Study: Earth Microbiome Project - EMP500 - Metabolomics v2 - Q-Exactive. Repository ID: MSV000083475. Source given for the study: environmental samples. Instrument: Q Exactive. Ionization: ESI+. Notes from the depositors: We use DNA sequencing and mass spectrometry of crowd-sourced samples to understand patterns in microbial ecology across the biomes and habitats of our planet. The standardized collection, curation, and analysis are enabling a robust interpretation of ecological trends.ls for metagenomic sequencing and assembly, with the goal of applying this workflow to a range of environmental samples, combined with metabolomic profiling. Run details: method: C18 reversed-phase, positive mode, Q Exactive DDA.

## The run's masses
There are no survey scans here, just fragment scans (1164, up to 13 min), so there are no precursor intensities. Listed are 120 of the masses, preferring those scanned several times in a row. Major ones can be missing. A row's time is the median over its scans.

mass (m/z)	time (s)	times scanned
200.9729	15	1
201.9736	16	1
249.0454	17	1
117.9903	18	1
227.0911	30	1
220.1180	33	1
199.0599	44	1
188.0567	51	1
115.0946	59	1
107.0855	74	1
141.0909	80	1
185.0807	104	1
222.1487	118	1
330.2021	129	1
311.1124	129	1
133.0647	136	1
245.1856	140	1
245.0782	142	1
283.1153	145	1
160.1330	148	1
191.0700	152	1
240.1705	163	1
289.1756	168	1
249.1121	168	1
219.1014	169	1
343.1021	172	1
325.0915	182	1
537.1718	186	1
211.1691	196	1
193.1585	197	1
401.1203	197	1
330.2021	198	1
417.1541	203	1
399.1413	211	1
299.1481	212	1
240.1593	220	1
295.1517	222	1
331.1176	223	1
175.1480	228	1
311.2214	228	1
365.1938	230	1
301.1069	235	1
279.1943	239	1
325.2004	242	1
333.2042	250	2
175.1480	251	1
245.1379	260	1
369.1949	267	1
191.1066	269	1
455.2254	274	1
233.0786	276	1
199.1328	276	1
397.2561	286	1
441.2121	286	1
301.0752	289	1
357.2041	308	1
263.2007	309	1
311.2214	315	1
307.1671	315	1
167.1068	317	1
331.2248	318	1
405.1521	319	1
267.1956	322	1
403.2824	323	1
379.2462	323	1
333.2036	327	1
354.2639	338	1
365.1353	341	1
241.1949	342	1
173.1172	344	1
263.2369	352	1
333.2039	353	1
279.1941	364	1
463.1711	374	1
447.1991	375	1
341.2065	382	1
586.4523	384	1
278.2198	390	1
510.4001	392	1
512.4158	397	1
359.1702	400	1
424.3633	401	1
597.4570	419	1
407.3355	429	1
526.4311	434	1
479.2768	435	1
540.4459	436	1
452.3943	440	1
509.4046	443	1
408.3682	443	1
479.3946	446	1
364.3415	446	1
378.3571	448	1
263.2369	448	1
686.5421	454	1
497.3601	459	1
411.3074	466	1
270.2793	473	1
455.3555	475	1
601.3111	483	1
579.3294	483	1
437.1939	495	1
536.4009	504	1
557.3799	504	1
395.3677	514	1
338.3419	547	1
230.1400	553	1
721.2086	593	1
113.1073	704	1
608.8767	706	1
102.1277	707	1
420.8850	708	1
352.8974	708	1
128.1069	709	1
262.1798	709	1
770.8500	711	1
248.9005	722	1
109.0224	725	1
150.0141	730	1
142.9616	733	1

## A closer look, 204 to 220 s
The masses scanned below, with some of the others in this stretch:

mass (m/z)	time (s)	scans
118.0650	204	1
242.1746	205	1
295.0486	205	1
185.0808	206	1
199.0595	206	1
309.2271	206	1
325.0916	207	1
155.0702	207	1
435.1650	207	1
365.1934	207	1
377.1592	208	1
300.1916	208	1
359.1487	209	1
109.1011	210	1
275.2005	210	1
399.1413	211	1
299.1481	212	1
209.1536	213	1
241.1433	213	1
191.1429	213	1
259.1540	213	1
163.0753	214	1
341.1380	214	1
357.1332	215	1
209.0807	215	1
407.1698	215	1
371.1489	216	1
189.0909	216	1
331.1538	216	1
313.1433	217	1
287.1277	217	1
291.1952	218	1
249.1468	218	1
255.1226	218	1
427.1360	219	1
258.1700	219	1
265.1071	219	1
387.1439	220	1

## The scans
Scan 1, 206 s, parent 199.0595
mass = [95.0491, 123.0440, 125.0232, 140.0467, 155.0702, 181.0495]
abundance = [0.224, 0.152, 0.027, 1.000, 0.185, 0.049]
Neutral formula C9H10O5 ([M+H]+); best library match Syringic acid, SMILES COc1cc(C(=O)O)cc(OC)c1O. Compound class: Benzene and substituted derivatives.
Assigned peaks:
95.0491 = C6H7O+
123.0440 = C7H7O2+ loss of C2H4O3
125.0232 = C6H5O3+ loss of C3H6O2
140.0467 = C7H8O3+•
155.0702 = C8H11O3+ loss of CO2
181.0495 = C9H9O4+ loss of H2O

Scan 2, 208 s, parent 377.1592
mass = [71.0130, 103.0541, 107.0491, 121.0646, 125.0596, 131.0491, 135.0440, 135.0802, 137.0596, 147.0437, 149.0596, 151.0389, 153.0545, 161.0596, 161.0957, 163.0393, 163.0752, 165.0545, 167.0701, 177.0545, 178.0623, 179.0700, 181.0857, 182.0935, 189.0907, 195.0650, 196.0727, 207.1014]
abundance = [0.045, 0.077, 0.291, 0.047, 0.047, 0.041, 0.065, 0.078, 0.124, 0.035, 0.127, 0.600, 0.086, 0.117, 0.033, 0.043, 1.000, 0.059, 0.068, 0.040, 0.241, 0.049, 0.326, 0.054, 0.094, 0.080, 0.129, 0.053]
The ion is C20H25O7+.
Assigned peaks:
71.0130 = C3H3O2+
103.0541 = C8H7+
107.0491 = C7H7O+
121.0646 = C8H9O+
125.0596 = C7H9O2+
131.0491 = C9H7O+
135.0440 = C8H7O2+
135.0802 = C9H11O+
137.0596 = C8H9O2+
149.0596 = C9H9O2+
151.0389 = C8H7O3+
153.0545 = C8H9O3+
161.0596 = C10H9O2+
163.0393 = C9H7O3+
163.0752 = C10H11O2+
165.0545 = C9H9O3+
167.0701 = C9H11O3+
178.0623 = C10H10O3+•
179.0700 = C10H11O3+
181.0857 = C10H13O3+
189.0907 = C12H13O2+
195.0650 = C10H11O4+
196.0727 = C10H12O4+•
207.1014 = C12H15O3+

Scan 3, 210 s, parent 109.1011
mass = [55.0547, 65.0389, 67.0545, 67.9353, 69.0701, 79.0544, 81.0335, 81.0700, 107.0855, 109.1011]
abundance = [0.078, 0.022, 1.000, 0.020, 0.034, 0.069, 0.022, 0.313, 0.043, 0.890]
The ion is C8H13+.
Assigned peaks:
55.0547 = C4H7+ loss of C4H6
67.0545 = C5H7+ loss of C3H6
79.0544 = C6H7+ loss of C2H6
81.0700 = C6H9+ loss of C2H4
109.1011 = C8H13+ (precursor)

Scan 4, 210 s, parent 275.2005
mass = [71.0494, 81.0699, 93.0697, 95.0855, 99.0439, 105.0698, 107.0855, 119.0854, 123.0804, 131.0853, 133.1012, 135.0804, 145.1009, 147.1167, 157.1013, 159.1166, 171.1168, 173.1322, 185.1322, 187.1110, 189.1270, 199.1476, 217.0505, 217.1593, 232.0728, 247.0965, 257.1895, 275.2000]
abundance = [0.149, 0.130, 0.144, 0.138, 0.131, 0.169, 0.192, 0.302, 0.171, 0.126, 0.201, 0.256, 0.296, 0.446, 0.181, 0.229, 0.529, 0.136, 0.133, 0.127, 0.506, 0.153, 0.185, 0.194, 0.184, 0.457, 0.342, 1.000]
The ion is C18H27O2+.
Assigned peaks:
71.0494 = C4H7O+
81.0699 = C6H9+
93.0697 = C7H9+
95.0855 = C7H11+
99.0439 = C5H7O2+
105.0698 = C8H9+
107.0855 = C8H11+
119.0854 = C9H11+
123.0804 = C8H11O+
131.0853 = C10H11+
133.1012 = C10H13+
135.0804 = C9H11O+
145.1009 = C11H13+
147.1167 = C11H15+
157.1013 = C12H13+
159.1166 = C12H15+
171.1168 = C13H15+
173.1322 = C13H17+
185.1322 = C14H17+ loss of C4H10O2
187.1110 = C13H15O+ loss of C5H12O
189.1270 = C13H17O+ loss of C5H10O
199.1476 = C15H19+ loss of C3H8O2
217.1593 = C15H21O+ loss of C3H6O
257.1895 = C18H25O+ loss of H2O
275.2000 = C18H27O2+ (precursor)

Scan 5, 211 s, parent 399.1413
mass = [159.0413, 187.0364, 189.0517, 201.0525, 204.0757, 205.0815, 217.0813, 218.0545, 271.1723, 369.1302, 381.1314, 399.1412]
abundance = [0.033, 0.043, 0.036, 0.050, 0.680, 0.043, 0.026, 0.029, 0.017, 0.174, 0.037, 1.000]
C20H24NaO7+; most likely C20H24O7 as [M+Na]+. No structure assigned.
Ranked candidates for C20H24O7 [M+Na]+:
COc1cc(C(=O)C(CO)Oc2ccc(CCCO)cc2OC)ccc1O (in silico) 0.21
other 0.79
Assigned peaks:
159.0413 = C8H8NaO2+
187.0364 = C9H8NaO3+
189.0517 = C9H10NaO3+
201.0525 = C10H10NaO3+
204.0757 = C10H13NaO3+•
369.1302 = C19H22NaO6+ loss of CH2O
381.1314 = C20H22NaO6+ loss of H2O
399.1412 = C20H24NaO7+ (precursor)

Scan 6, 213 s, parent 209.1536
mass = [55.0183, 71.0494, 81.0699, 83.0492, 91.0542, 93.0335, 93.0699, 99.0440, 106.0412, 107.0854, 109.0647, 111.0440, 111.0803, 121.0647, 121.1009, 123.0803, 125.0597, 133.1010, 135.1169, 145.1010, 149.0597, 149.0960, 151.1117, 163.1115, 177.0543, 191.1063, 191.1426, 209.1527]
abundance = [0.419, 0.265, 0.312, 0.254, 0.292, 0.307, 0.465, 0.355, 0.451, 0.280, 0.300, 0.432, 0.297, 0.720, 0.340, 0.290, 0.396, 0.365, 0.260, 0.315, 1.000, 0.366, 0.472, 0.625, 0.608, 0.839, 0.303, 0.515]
C13H21O2+; most likely C13H20O2 as [M+H]+. No structure assigned.
Assigned peaks:
55.0183 = C3H3O+
71.0494 = C4H7O+
81.0699 = C6H9+
83.0492 = C5H7O+
91.0542 = C7H7+
93.0335 = C6H5O+
93.0699 = C7H9+
99.0440 = C5H7O2+
106.0412 = C7H6O+•
107.0854 = C8H11+
109.0647 = C7H9O+
111.0440 = C6H7O2+ loss of C7H14
111.0803 = C7H11O+ loss of C6H10O
121.0647 = C8H9O+ loss of C5H12O
121.1009 = C9H13+ loss of C4H8O2
123.0803 = C8H11O+ loss of C5H10O
125.0597 = C7H9O2+ loss of C6H12
133.1010 = C10H13+ loss of C3H8O2
135.1169 = C10H15+ loss of C3H6O2
145.1010 = C11H13+
149.0960 = C10H13O+ loss of C3H8O
151.1117 = C10H15O+ loss of C3H6O
163.1115 = C11H15O+ loss of C2H6O
191.1426 = C13H19O+ loss of H2O
209.1527 = C13H21O2+ (precursor)

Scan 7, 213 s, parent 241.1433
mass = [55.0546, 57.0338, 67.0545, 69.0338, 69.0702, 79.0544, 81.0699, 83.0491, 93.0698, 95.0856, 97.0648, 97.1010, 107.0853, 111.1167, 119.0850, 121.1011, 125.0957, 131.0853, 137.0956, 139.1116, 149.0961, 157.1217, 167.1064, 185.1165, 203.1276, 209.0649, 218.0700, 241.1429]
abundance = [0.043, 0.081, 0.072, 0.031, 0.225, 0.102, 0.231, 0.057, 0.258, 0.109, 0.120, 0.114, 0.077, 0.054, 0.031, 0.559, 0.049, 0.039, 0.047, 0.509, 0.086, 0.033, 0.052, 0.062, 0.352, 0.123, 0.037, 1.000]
The ion is C13H21O4+.
Assigned peaks:
55.0546 = C4H7+
57.0338 = C3H5O+
67.0545 = C5H7+
69.0338 = C4H5O+
69.0702 = C5H9+
79.0544 = C6H7+
81.0699 = C6H9+
83.0491 = C5H7O+
93.0698 = C7H9+
95.0856 = C7H11+
97.0648 = C6H9O+
97.1010 = C7H13+
107.0853 = C8H11+
111.1167 = C8H15+
119.0850 = C9H11+
121.1011 = C9H13+
125.0957 = C8H13O+
131.0853 = C10H11+
137.0956 = C9H13O+
139.1116 = C9H15O+
149.0961 = C10H13O+ loss of C3H8O3
157.1217 = C9H17O2+ loss of C4H4O2
167.1064 = C10H15O2+ loss of C3H6O2
185.1165 = C10H17O3+ loss of C3H4O
203.1276 = C10H19O4+ loss of C3H2
241.1429 = C13H21O4+ (precursor)

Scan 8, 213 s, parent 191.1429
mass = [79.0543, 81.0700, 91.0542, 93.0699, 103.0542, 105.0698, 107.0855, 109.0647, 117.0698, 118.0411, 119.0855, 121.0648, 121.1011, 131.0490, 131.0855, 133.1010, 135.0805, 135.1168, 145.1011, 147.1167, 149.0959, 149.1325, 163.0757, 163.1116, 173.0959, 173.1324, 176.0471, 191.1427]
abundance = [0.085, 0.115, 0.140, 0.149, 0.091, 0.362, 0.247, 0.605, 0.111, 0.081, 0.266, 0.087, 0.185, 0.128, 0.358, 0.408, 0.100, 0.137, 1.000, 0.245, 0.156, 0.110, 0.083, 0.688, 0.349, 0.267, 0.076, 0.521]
The ion is C13H19O+.
Assigned peaks:
79.0543 = C6H7+
81.0700 = C6H9+
91.0542 = C7H7+
93.0699 = C7H9+ loss of C6H10O
103.0542 = C8H7+ loss of C5H12O
105.0698 = C8H9+ loss of C5H10O
107.0855 = C8H11+ loss of C5H8O
109.0647 = C7H9O+ loss of C6H10
117.0698 = C9H9+ loss of C4H10O
119.0855 = C9H11+ loss of C4H8O
121.0648 = C8H9O+ loss of C5H10
121.1011 = C9H13+ loss of C4H6O
131.0855 = C10H11+ loss of C3H8O
133.1010 = C10H13+ loss of C3H6O
135.0805 = C9H11O+ loss of C4H8
135.1168 = C10H15+ loss of C3H4O
145.1011 = C11H13+ loss of C2H6O
147.1167 = C11H15+ loss of C2H4O
149.0959 = C10H13O+ loss of C3H6
149.1325 = C11H17+ loss of C2H2O
163.1116 = C11H15O+ loss of C2H4
173.1324 = C13H17+ loss of H2O
191.1427 = C13H19O+ (precursor)

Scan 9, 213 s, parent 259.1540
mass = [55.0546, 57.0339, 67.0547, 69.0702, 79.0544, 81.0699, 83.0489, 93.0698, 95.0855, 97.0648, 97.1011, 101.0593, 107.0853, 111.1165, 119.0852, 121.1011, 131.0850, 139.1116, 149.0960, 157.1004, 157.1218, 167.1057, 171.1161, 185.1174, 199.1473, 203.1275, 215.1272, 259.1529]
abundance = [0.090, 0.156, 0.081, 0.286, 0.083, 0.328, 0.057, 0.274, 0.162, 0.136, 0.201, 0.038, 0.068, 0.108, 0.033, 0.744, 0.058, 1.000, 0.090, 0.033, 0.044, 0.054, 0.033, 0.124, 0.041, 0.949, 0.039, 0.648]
Tentative composition C13H23O5+.
Ranked candidates for C13H22O5 [M+H]+:
10-(oxiran-2-ylmethoxy)-10-oxodecanoic acid, O=C(O)CCCCCCCCC(=O)OCC1CO1 0.25
other 0.75
Assigned peaks:
55.0546 = C4H7+
57.0339 = C3H5O+
67.0547 = C5H7+
69.0702 = C5H9+
79.0544 = C6H7+
81.0699 = C6H9+
83.0489 = C5H7O+
93.0698 = C7H9+
95.0855 = C7H11+
97.0648 = C6H9O+
97.1011 = C7H13+
107.0853 = C8H11+
111.1165 = C8H15+
121.1011 = C9H13+
131.0850 = C10H11+
139.1116 = C9H15O+
149.0960 = C10H13O+
157.1218 = C9H17O2+
167.1057 = C10H15O2+ loss of C3H8O3
185.1174 = C10H17O3+ loss of C3H6O2
203.1275 = C10H19O4+ loss of C3H4O
259.1529 = C13H23O5+ (precursor)

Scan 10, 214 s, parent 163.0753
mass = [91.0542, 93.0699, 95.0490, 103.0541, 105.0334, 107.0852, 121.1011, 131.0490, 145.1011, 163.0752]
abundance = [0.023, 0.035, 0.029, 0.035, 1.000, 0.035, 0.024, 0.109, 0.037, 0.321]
The ion is C10H11O2+.
Assigned peaks:
105.0334 = C7H5O+ loss of C3H6O
131.0490 = C9H7O+ loss of CH4O
163.0752 = C10H11O2+ (precursor)

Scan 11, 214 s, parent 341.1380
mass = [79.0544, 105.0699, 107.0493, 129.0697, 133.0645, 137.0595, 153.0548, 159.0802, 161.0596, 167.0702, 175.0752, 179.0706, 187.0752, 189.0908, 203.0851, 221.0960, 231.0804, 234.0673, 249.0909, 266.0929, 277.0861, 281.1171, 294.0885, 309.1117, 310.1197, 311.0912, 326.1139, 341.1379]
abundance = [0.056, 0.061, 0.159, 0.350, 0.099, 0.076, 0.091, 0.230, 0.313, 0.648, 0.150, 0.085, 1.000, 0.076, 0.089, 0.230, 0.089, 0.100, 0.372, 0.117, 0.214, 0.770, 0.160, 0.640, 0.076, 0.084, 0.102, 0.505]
The ion is C20H21O5+.
Assigned peaks:
79.0544 = C6H7+
105.0699 = C8H9+
107.0493 = C7H7O+
129.0697 = C10H9+
133.0645 = C9H9O+
137.0595 = C8H9O2+
153.0548 = C8H9O3+
159.0802 = C11H11O+
161.0596 = C10H9O2+
167.0702 = C9H11O3+
175.0752 = C11H11O2+
179.0706 = C10H11O3+
187.0752 = C12H11O2+
189.0908 = C12H13O2+
203.0851 = C16H11+
221.0960 = C16H13O+
231.0804 = C17H11O+
234.0673 = C16H10O2+•
249.0909 = C17H13O2+ loss of C3H8O3
266.0929 = C17H14O3+•
277.0861 = C18H13O3+
281.1171 = C18H17O3+ loss of C2H4O2
294.0885 = C18H14O4+•
309.1117 = C19H17O4+ loss of CH4O
311.0912 = C18H15O5+ loss of C2H6
326.1139 = C19H18O5+•
341.1379 = C20H21O5+ (precursor)

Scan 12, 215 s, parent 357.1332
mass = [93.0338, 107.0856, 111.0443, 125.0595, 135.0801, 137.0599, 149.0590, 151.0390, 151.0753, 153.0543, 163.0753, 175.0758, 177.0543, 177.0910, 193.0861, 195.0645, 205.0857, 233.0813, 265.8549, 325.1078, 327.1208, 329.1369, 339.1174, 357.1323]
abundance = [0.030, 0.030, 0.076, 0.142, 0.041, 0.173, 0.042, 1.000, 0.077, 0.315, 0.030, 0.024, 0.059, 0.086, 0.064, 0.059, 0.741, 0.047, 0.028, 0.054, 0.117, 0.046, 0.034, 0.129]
The ion is C20H21O6+.
Assigned peaks:
111.0443 = C6H7O2+
125.0595 = C7H9O2+
135.0801 = C9H11O+
137.0599 = C8H9O2+
149.0590 = C9H9O2+
151.0390 = C8H7O3+
151.0753 = C9H11O2+
153.0543 = C8H9O3+
177.0543 = C10H9O3+
177.0910 = C11H13O2+
193.0861 = C11H13O3+
195.0645 = C10H11O4+
205.0857 = C12H13O3+
233.0813 = C13H13O4+
325.1078 = C19H17O5+ loss of CH4O
357.1323 = C20H21O6+ (precursor)

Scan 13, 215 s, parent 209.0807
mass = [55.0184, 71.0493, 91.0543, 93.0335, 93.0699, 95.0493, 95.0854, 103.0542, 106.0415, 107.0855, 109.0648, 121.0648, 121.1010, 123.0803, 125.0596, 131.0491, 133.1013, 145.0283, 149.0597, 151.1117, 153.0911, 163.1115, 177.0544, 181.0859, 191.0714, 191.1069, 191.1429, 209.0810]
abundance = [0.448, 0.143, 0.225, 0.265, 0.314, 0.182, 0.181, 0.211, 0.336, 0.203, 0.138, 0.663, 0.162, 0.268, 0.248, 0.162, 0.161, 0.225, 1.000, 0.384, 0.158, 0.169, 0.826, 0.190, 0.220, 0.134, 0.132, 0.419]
The ion is C11H13O4+.
Assigned peaks:
55.0184 = C3H3O+
71.0493 = C4H7O+
91.0543 = C7H7+
93.0335 = C6H5O+
93.0699 = C7H9+
95.0493 = C6H7O+
95.0854 = C7H11+
103.0542 = C8H7+
106.0415 = C7H6O+•
107.0855 = C8H11+
109.0648 = C7H9O+
121.0648 = C8H9O+ loss of C3H4O3
121.1010 = C9H13+ loss of C2O4
123.0803 = C8H11O+ loss of C3H2O3
125.0596 = C7H9O2+ loss of C4H4O2
131.0491 = C9H7O+ loss of C2H6O3
145.0283 = C9H5O2+
149.0597 = C9H9O2+ loss of C2H4O2
153.0911 = C9H13O2+ loss of C2O2
177.0544 = C10H9O3+ loss of CH4O
181.0859 = C10H13O3+ loss of CO
209.0810 = C11H13O4+ (precursor)

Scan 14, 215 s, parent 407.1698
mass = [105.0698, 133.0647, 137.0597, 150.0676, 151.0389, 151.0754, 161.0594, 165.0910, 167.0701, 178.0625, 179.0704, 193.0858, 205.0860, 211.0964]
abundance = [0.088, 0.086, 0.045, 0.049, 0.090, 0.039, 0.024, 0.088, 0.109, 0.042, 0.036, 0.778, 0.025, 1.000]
C21H27O8+; most likely C21H26O8 as [M+H]+. No structure assigned.
Assigned peaks:
105.0698 = C8H9+
133.0647 = C9H9O+
137.0597 = C8H9O2+
151.0389 = C8H7O3+
165.0910 = C10H13O2+
167.0701 = C9H11O3+
193.0858 = C11H13O3+
211.0964 = C11H15O4+

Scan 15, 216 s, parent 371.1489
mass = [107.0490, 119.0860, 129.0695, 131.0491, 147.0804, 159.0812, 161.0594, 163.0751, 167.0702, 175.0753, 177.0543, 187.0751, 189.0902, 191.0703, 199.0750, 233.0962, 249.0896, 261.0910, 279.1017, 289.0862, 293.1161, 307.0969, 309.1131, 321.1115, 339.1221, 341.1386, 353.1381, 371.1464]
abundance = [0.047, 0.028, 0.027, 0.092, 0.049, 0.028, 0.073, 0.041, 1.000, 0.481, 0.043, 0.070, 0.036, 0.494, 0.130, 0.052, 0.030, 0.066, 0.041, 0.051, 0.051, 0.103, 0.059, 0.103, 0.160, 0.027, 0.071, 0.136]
Tentative composition C21H23O6+.
Assigned peaks:
107.0490 = C7H7O+
131.0491 = C9H7O+
147.0804 = C10H11O+
161.0594 = C10H9O2+
163.0751 = C10H11O2+
167.0702 = C9H11O3+
175.0753 = C11H11O2+
177.0543 = C10H9O3+
187.0751 = C12H11O2+
191.0703 = C11H11O3+
199.0750 = C13H11O2+
233.0962 = C17H13O+
261.0910 = C18H13O2+
279.1017 = C18H15O3+ loss of C3H8O3
289.0862 = C19H13O3+
293.1161 = C19H17O3+ loss of C2H6O3
307.0969 = C19H15O4+
309.1131 = C19H17O4+ loss of C2H6O2
321.1115 = C20H17O4+
339.1221 = C20H19O5+ loss of CH4O
353.1381 = C21H21O5+ loss of H2O
371.1464 = C21H23O6+ (precursor)

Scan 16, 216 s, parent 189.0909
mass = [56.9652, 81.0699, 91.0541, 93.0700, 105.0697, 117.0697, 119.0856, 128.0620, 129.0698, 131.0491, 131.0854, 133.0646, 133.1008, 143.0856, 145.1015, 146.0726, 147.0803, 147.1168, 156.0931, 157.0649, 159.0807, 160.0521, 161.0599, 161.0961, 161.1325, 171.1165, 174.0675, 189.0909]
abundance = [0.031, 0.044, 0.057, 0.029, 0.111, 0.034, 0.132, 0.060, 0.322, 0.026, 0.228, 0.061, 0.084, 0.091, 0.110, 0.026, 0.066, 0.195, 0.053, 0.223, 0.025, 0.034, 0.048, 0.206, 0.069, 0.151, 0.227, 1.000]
The ion is C12H13O2+. This scan alone may not settle the call.
Assigned peaks:
81.0699 = C6H9+
91.0541 = C7H7+ loss of C5H6O2
93.0700 = C7H9+ loss of C5H4O2
105.0697 = C8H9+ loss of C4H4O2
117.0697 = C9H9+ loss of C3H4O2
119.0856 = C9H11+ loss of C3H2O2
128.0620 = C10H8+•
129.0698 = C10H9+ loss of C2H4O2
131.0491 = C9H7O+ loss of C3H6O
131.0854 = C10H11+ loss of C2H2O2
133.0646 = C9H9O+ loss of C3H4O
133.1008 = C10H13+ loss of C2O2
143.0856 = C11H11+ loss of CH2O2
145.1015 = C11H13+ loss of CO2
147.0803 = C10H11O+ loss of C2H2O
157.0649 = C11H9O+ loss of CH4O
159.0807 = C11H11O+ loss of CH2O
160.0521 = C10H8O2+•
161.0599 = C10H9O2+ loss of C2H4
161.0961 = C11H13O+ loss of CO
174.0675 = C11H10O2+•
189.0909 = C12H13O2+ (precursor)

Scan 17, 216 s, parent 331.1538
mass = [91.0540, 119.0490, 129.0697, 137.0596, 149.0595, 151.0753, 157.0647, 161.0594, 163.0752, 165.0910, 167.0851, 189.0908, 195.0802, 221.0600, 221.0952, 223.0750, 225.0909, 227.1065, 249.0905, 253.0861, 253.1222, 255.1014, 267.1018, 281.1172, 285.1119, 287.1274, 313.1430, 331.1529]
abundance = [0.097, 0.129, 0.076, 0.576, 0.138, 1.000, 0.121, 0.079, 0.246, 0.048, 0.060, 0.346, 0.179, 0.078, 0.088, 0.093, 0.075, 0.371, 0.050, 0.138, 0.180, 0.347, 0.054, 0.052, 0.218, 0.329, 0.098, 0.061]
The ion is C19H23O5+.
Assigned peaks:
91.0540 = C7H7+
119.0490 = C8H7O+
129.0697 = C10H9+
137.0596 = C8H9O2+
149.0595 = C9H9O2+
151.0753 = C9H11O2+
157.0647 = C11H9O+
161.0594 = C10H9O2+
163.0752 = C10H11O2+
165.0910 = C10H13O2+
167.0851 = C13H11+
189.0908 = C12H13O2+
195.0802 = C14H11O+
221.0952 = C16H13O+
225.0909 = C15H13O2+
227.1065 = C15H15O2+
249.0905 = C17H13O2+
253.0861 = C16H13O3+
253.1222 = C17H17O2+ loss of C2H6O3
255.1014 = C16H15O3+ loss of C3H8O2
267.1018 = C17H15O3+
281.1172 = C18H17O3+
285.1119 = C17H17O4+ loss of C2H6O
287.1274 = C17H19O4+ loss of C2H4O
313.1430 = C19H21O4+ loss of H2O
331.1529 = C19H23O5+ (precursor)

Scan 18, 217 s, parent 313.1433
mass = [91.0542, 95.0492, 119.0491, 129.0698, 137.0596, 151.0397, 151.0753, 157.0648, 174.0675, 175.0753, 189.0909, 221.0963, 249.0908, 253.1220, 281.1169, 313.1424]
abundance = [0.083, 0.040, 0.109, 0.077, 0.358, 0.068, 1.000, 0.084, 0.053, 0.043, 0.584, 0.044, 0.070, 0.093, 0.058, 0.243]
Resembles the [M+H-H2O]+ spectrum of 1-(4-hydroxy-3-methoxyphenyl)-6-methoxy-2,3-dimethyl-3,4-dihydro-1H-naphthalene-2,7-diol (COc1cc(C2c3cc(O)c(OC)cc3CC(C)C2(C)O)ccc1O, m/z 327.1591); the precursor differs by -CH2. That gives C19H21O4+. Treat the relationship as a lead only.
Assigned peaks:
91.0542 = C7H7+
119.0491 = C8H7O+
129.0698 = C10H9+
137.0596 = C8H9O2+
151.0753 = C9H11O2+
157.0648 = C11H9O+
175.0753 = C11H11O2+
189.0909 = C12H13O2+
313.1424 = C19H21O4+ (precursor)

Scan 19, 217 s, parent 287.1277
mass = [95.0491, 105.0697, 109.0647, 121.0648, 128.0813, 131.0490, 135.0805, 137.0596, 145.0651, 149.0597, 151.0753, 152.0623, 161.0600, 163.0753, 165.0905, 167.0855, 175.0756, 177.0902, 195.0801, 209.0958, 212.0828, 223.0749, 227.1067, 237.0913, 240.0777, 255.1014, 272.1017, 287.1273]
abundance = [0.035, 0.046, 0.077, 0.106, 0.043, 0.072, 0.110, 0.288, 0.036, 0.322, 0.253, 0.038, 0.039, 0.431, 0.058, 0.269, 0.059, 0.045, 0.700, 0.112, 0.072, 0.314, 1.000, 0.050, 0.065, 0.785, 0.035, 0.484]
The ion is C17H19O4+. Class: Stilbenes.
Assigned peaks:
105.0697 = C8H9+
109.0647 = C7H9O+
121.0648 = C8H9O+
131.0490 = C9H7O+
135.0805 = C9H11O+
137.0596 = C8H9O2+
149.0597 = C9H9O2+
151.0753 = C9H11O2+
163.0753 = C10H11O2+
165.0905 = C10H13O2+
167.0855 = C13H11+
175.0756 = C11H11O2+
177.0902 = C11H13O2+
195.0801 = C14H11O+ loss of C3H8O3
209.0958 = C15H13O+ loss of C2H6O3
223.0749 = C15H11O2+
227.1067 = C15H15O2+ loss of C2H4O2
237.0913 = C16H13O2+
255.1014 = C16H15O3+ loss of CH4O
287.1273 = C17H19O4+ (precursor)

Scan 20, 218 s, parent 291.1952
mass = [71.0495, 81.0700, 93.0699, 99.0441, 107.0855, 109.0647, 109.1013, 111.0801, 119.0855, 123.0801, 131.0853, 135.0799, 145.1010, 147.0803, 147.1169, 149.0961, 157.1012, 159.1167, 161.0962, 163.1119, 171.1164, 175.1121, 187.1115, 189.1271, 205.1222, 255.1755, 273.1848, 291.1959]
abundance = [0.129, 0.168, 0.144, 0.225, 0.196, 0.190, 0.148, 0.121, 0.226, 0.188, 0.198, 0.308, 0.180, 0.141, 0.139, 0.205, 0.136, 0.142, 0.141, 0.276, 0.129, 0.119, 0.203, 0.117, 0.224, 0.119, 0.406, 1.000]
The ion is C18H27O3+.
Assigned peaks:
71.0495 = C4H7O+
81.0700 = C6H9+
93.0699 = C7H9+
99.0441 = C5H7O2+
107.0855 = C8H11+
109.0647 = C7H9O+
109.1013 = C8H13+
111.0801 = C7H11O+
119.0855 = C9H11+
123.0801 = C8H11O+
131.0853 = C10H11+
135.0799 = C9H11O+
145.1010 = C11H13+
147.0803 = C10H11O+
147.1169 = C11H15+
149.0961 = C10H13O+
157.1012 = C12H13+
159.1167 = C12H15+
161.0962 = C11H13O+
163.1119 = C11H15O+
171.1164 = C13H15+
175.1121 = C12H15O+
187.1115 = C13H15O+
189.1271 = C13H17O+
205.1222 = C13H17O2+ loss of C5H10O
273.1848 = C18H25O2+ loss of H2O
291.1959 = C18H27O3+ (precursor)

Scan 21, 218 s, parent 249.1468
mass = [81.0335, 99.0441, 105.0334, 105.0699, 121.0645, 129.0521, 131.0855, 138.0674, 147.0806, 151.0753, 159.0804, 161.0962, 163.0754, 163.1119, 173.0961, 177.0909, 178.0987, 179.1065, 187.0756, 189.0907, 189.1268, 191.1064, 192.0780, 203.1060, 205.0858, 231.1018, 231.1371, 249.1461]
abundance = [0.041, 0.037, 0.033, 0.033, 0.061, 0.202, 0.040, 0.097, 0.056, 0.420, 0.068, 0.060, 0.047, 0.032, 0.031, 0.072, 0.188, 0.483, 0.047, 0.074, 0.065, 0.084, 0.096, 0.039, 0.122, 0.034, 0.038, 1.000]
Neutral losses: C2H4O2 to 189.1268. By mass alone: 163.1119 C11H15O+, 131.0855 C10H11+, 121.0645 C8H9O+, 105.0699 C8H9+, 99.0441 C5H7O2+, 81.0335 C5H5O+. Formula: undetermined. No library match.

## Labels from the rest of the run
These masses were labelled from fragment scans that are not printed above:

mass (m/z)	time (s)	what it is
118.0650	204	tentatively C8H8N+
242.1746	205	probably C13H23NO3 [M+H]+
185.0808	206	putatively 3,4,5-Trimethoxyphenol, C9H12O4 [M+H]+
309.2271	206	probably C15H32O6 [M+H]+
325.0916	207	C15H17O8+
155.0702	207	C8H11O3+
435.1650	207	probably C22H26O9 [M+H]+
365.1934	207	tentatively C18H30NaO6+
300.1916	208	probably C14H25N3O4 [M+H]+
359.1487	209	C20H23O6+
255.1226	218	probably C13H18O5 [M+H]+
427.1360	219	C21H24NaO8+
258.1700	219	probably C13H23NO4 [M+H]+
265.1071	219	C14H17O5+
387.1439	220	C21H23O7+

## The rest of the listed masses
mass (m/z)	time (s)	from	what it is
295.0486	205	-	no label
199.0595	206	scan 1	putatively Syringic acid, C9H10O5 [M+H]+
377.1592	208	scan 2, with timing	probably [M+H]+ of the molecule that gives 399.1413 (C20H24O7)
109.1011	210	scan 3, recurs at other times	C8H13+ (perhaps background, or a peak's tail)
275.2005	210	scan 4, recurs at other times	C18H27O2+ (perhaps background, or a peak's tail)
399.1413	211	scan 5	probably C20H24O7 [M+Na]+
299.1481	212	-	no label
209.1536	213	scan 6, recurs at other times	probably C13H20O2 [M+H]+ (perhaps background, or a peak's tail)
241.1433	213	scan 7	C13H21O4+
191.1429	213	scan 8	C13H19O+
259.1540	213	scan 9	tentatively C13H23O5+
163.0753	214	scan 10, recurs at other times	C10H11O2+ (perhaps background, or a peak's tail)
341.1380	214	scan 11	C20H21O5+
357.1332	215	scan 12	C20H21O6+
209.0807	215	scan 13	C11H13O4+
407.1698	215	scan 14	probably C21H26O8 [M+H]+
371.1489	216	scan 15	tentatively C21H23O6+
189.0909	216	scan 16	probably C12H13O2+
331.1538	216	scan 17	C19H23O5+
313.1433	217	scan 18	C19H21O4+
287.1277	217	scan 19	C17H19O4+
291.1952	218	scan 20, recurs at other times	C18H27O3+ (perhaps background, or a peak's tail)
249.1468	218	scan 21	no label

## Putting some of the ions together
- At 211 s, 2 masses probably come from one molecule, C20H24O7: 399.1413 [M+Na]+ and 377.1592 [M+H]+.